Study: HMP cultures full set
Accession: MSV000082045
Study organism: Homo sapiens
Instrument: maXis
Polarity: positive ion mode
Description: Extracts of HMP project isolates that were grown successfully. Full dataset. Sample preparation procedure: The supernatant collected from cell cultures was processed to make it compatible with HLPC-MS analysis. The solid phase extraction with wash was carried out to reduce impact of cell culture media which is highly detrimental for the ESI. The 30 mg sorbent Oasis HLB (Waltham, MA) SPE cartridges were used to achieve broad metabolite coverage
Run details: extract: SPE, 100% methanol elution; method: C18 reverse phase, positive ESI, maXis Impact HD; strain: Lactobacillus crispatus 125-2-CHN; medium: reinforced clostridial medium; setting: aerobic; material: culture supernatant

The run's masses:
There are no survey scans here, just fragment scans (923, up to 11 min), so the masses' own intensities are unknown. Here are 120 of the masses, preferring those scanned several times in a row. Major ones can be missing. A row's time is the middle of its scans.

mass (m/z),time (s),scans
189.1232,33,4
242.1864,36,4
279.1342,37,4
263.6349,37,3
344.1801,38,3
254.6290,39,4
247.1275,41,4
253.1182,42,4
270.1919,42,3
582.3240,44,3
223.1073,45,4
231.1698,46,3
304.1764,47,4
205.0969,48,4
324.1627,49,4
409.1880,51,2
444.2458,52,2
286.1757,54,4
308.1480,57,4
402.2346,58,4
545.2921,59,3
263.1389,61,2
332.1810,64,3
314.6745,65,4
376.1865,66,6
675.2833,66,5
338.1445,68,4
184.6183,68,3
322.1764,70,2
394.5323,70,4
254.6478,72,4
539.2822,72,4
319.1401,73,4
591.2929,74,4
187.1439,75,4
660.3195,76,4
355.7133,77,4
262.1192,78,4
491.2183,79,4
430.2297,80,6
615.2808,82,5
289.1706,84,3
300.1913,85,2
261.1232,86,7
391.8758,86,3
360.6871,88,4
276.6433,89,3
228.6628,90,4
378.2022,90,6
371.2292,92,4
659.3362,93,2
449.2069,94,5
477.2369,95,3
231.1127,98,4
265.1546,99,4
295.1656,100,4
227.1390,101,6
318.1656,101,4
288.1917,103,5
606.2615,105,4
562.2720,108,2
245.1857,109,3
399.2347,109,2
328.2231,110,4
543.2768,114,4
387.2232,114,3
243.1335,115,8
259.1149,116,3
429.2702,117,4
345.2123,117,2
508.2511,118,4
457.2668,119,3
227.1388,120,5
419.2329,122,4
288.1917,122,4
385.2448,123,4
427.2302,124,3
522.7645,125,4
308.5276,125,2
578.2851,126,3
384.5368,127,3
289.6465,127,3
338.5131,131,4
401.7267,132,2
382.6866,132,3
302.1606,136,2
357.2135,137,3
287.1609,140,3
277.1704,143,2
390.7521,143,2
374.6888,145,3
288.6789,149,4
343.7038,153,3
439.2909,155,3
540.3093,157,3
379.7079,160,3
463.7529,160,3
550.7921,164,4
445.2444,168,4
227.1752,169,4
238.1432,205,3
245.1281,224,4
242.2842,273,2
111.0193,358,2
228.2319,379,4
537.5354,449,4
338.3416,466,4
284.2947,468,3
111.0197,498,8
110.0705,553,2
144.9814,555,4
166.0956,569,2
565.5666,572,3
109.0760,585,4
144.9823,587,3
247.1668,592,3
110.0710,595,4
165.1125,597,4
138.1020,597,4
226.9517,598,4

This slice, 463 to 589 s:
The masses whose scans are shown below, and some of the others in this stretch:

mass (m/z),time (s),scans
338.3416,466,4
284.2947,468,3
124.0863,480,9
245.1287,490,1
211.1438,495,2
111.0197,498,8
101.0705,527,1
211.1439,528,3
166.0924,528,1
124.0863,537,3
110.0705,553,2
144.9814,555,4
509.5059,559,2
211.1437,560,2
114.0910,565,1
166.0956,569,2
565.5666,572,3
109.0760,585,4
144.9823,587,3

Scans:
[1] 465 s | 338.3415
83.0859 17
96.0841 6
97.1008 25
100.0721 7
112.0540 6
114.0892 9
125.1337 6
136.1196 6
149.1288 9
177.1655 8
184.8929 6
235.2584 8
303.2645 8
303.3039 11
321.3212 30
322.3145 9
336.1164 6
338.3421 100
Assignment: The ion is C22H44NO+.

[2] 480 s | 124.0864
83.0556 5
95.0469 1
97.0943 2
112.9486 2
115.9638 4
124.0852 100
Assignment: Best ion formula, uncertain: C6H10N3+.

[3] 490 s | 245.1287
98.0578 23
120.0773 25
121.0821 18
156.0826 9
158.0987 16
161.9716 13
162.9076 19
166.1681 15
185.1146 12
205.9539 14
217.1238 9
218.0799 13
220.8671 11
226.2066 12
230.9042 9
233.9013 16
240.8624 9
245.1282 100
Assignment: Likely formula C14H16N2O2 ([M+H]+, ion C14H17N2O2+). Much of the strong signal is not assigned to this ion.

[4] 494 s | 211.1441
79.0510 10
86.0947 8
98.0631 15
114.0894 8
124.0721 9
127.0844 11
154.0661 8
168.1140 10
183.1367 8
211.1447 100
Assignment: Likely formula C11H18N2O2 ([M+H]+, ion C11H19N2O2+).

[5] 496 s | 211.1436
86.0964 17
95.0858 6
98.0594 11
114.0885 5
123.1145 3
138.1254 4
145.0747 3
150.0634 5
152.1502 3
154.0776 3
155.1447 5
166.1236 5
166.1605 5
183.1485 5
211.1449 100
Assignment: Losses from the precursor: CO to 183.1485. Fragments with one fitting formula: 95.0858 C7H11+, 86.0964 C5H12N+. Often a marker: 86.0964 (leucine or isoleucine immonium); isomers are possible. Candidate ion formulas, none certain: C11H19N2O2+, score 0.30.

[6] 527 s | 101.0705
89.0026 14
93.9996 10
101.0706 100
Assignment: Best ion formula, uncertain: C4H9N2O+. A better scan would help confirm this.

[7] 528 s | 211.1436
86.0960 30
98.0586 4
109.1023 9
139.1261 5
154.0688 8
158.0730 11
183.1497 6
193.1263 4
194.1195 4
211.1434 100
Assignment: Likely formula C11H18N2O2 ([M+H]+, ion C11H19N2O2+).

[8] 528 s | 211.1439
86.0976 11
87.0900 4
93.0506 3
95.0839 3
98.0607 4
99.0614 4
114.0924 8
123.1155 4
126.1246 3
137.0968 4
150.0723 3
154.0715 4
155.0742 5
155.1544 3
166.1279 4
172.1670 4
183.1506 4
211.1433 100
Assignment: The ion is C11H19N2O2+.

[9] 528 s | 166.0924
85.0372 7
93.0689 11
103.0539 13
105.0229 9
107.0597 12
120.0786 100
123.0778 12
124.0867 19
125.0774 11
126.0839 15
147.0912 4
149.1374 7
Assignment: Unknown.

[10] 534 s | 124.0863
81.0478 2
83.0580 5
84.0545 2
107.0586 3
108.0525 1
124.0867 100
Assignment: Best ion formula, uncertain: C6H10N3+.

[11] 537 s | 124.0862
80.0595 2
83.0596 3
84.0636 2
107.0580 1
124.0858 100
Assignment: The ion is C6H10N3+.

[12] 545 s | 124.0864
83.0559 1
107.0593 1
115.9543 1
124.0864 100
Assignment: Likely formula C6H9N3 ([M+H]+, ion C6H10N3+).

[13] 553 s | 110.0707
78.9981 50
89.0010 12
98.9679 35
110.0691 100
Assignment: Best ion formula, uncertain: C5H8N3+.

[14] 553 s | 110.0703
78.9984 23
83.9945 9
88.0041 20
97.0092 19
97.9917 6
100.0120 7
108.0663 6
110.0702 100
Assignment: Best ion formula, uncertain: C5H8N3+. A better scan would help confirm this.

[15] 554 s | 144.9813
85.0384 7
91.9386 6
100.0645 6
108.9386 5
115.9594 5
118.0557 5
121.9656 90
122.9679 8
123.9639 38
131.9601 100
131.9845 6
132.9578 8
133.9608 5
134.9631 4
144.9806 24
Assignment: Reads as inorganic or metal-containing ion. (p = 0.80)

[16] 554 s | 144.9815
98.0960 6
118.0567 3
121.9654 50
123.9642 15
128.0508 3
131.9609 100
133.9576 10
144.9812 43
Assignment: Reads as inorganic or metal-containing ion. (p = 0.80)

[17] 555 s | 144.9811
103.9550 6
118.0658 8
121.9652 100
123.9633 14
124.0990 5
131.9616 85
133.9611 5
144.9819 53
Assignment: Reads as inorganic or metal-containing ion. (p = 0.80)

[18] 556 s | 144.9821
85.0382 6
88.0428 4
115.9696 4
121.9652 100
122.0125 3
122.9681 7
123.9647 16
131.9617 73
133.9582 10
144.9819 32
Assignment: Reads as inorganic or metal-containing ion. (p = 0.80)

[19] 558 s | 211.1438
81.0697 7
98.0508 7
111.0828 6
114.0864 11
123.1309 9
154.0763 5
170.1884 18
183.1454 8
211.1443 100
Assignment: Best ion formula, uncertain: C11H19N2O2+.

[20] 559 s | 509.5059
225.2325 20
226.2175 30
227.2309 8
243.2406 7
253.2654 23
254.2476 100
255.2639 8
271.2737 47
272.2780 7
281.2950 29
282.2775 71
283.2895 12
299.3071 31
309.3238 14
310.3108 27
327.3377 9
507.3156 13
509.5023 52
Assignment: Likely formula C32H64N2O2 ([M+H]+, ion C32H65N2O2+). (p = 0.89). Likely class: Fatty Acyls. A better scan would help confirm this.
Possible structures for C32H64N2O2 [M+H]+ (probability):
N-[2-(tetradecanoylamino)ethyl]hexadecanamide, CCCCCCCCCCCCCCCC(=O)NCCNC(=O)CCCCCCCCCCCCC, p=45%
something else, p=55%
Annotated peaks:
225.2325 C14H29N2+
243.2406 C14H31N2O+
254.2476 C16H32NO+
271.2737 C16H35N2O+
281.2950 C18H37N2+
282.2775 C18H36NO+
309.3238 C20H41N2+
310.3108 C20H40NO+
509.5023 C32H65N2O2+ precursor

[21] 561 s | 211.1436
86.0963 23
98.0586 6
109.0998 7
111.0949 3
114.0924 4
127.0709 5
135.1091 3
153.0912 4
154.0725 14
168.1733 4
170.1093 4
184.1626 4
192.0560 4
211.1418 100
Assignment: Likely formula C11H18N2O2 ([M+H]+, ion C11H19N2O2+). (p = 0.86).
Annotated peaks:
86.0963 C5H12N+
98.0586 C5H8NO+
109.0998 C8H13+
153.0912 C9H13O2+ (loss of C2H6N2)
154.0725 C7H10N2O2+•
211.1418 C11H19N2O2+ precursor

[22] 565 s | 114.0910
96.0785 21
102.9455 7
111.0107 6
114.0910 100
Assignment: The ion is C6H12NO+. A better scan would help confirm this.

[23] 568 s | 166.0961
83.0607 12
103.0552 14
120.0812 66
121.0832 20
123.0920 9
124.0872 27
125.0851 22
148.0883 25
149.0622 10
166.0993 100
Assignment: Fragments with one fitting formula: 123.0920 C7H11N2+, 83.0607 C4H7N2+.

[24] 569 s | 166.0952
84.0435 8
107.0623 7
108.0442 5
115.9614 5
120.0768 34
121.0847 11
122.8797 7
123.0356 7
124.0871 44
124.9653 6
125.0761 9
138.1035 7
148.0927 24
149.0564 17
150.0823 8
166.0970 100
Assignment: Fragments with one fitting formula: 121.0847 C5H13O3+, 84.0435 C4H6NO+. Often a marker: 84.0435 (glutamate or glutamine fragment); isomers are possible.

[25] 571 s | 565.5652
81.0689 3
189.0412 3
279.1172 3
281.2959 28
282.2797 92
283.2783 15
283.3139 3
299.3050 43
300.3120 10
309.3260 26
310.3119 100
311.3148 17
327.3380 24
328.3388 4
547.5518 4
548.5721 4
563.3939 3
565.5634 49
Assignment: The ion is C36H73N2O2+. A better scan would help confirm this.

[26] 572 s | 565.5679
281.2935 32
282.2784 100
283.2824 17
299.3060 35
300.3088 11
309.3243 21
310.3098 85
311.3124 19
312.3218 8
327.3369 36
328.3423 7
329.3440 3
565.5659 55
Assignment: Likely N-[2-(hexadecanoylamino)ethyl]octadecanamide, CCCCCCCCCCCCCCCCCC(=O)NCCNC(=O)CCCCCCCCCCCCCCC or a close isomer (C36H72N2O2, [M+H]+). (p = 0.73).
Annotated peaks:
281.2935 C18H37N2+
282.2784 C18H36NO+
299.3060 C18H39N2O+
309.3243 C20H41N2+
310.3098 C20H40NO+
327.3369 C20H43N2O+
565.5659 C36H73N2O2+ precursor

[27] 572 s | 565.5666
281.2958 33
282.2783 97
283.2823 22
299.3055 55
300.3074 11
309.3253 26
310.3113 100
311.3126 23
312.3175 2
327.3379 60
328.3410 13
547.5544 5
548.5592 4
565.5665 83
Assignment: The ion is C36H73N2O2+. A better scan would help confirm this.

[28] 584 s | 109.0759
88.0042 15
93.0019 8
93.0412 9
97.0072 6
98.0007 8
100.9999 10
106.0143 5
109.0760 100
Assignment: Likely formula C6H8N2 ([M+H]+, ion C6H9N2+).

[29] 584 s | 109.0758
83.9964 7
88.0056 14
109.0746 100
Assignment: The ion is C6H9N2+. A better scan would help confirm this.

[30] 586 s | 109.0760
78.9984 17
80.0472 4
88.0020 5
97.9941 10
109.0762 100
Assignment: Best ion formula, uncertain: C6H9N2+. A better scan would help confirm this.

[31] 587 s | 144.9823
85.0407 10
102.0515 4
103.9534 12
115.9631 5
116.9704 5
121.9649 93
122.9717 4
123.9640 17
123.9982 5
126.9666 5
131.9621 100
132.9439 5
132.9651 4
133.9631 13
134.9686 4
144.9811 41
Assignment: Reads as inorganic or metal-containing ion. (p = 0.80)

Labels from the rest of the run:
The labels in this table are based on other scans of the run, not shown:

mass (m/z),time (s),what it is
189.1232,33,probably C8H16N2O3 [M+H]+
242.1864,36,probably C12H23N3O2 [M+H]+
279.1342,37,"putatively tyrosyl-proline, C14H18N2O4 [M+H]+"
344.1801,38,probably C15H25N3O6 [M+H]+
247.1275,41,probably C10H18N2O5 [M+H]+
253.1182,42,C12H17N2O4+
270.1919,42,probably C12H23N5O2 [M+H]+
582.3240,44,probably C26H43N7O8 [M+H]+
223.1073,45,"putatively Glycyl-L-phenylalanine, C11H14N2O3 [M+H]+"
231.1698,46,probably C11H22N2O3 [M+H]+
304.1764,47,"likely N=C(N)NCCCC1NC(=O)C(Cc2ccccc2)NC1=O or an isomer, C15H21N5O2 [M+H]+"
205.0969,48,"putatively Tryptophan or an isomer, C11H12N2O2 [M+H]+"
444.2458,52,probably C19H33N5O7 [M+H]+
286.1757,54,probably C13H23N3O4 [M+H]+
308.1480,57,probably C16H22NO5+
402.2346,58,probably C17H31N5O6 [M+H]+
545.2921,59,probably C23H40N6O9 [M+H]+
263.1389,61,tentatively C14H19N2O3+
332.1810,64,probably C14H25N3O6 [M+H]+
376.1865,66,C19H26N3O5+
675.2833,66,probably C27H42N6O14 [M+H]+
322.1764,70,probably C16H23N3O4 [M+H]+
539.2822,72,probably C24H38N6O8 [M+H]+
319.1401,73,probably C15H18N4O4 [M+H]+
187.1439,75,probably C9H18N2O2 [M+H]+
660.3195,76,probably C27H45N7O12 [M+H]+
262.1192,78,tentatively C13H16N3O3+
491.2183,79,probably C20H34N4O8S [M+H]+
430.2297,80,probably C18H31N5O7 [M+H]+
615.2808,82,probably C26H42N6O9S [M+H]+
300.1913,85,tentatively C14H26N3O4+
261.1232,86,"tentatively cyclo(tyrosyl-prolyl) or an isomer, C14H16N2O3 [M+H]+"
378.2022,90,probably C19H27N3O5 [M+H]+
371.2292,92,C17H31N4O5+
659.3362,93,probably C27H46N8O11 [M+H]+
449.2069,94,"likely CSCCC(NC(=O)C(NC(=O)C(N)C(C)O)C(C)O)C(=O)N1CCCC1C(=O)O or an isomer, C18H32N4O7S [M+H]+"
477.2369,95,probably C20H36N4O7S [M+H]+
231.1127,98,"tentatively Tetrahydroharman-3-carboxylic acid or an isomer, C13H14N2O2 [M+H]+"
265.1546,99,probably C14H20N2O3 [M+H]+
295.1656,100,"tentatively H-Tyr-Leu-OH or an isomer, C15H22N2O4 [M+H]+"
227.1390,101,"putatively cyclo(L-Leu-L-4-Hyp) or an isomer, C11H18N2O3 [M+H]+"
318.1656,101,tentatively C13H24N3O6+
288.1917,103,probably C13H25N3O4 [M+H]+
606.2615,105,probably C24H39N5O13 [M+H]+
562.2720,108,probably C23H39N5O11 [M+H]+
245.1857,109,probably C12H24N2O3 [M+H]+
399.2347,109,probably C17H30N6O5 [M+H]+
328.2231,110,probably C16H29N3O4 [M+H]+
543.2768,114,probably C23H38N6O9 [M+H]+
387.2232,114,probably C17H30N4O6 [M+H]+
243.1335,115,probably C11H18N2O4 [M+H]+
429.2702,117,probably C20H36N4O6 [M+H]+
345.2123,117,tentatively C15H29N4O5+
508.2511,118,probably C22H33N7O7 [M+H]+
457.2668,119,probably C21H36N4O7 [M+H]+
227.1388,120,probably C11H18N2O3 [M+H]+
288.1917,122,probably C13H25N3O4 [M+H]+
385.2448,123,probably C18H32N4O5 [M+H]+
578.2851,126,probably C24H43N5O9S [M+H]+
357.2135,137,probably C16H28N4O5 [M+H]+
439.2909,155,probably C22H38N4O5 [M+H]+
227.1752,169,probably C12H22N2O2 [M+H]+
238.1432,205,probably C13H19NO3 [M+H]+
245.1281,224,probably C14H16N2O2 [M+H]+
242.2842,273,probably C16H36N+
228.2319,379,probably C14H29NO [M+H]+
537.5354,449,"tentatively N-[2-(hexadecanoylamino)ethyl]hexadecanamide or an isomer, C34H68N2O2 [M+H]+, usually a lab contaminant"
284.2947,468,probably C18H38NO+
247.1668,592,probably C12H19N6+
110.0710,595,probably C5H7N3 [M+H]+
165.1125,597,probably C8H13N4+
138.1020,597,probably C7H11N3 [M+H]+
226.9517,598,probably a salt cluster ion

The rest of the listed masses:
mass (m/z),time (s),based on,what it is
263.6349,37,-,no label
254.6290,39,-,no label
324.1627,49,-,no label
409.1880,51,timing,probably [2M+H]+ of the molecule that gives 205.0969 (putatively Tryptophan or an isomer)
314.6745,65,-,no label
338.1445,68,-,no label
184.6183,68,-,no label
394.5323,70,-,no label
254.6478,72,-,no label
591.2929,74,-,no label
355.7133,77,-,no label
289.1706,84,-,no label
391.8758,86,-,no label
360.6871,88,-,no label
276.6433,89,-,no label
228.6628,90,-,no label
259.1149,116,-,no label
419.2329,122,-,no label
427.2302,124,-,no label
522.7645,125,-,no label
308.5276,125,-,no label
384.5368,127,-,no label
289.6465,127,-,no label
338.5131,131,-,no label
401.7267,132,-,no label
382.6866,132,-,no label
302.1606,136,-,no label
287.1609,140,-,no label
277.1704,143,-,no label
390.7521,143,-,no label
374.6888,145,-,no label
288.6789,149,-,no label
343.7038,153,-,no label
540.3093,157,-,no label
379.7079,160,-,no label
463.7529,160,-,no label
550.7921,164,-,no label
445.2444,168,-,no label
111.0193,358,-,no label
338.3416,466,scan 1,probably C22H44NO+
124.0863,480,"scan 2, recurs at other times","tentatively C6H10N3+ (perhaps background, or a peak's tail)"
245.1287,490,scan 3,probably C14H16N2O2 [M+H]+ (the spectrum may be mixed)
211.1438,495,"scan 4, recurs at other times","probably C11H18N2O2 [M+H]+ (perhaps background, or a peak's tail)"
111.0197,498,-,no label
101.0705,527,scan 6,tentatively C4H9N2O+
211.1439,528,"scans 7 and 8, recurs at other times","probably C11H18N2O2 [M+H]+ (perhaps background, or a peak's tail)"
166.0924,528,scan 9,no label
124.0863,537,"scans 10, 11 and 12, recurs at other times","probably C6H9N3 [M+H]+ (perhaps background, or a peak's tail)"
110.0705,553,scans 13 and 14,tentatively C5H8N3+
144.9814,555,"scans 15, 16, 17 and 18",probably an inorganic or metal-containing ion
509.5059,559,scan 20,probably C32H64N2O2 [M+H]+
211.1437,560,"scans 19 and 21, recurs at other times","probably C11H18N2O2 [M+H]+ (perhaps background, or a peak's tail)"
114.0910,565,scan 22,probably C6H12NO+
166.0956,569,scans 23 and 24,no label
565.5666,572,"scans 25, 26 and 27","likely N-[2-(hexadecanoylamino)ethyl]octadecanamide or an isomer, C36H72N2O2 [M+H]+, usually a lab contaminant"
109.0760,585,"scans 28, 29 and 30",probably C6H8N2 [M+H]+
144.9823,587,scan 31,probably an inorganic or metal-containing ion

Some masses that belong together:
- At 48 s, 2 masses probably come from one molecule, putatively Tryptophan or an isomer (C11H12N2O2): 205.0969 [M+H]+ and 409.1880 [2M+H]+.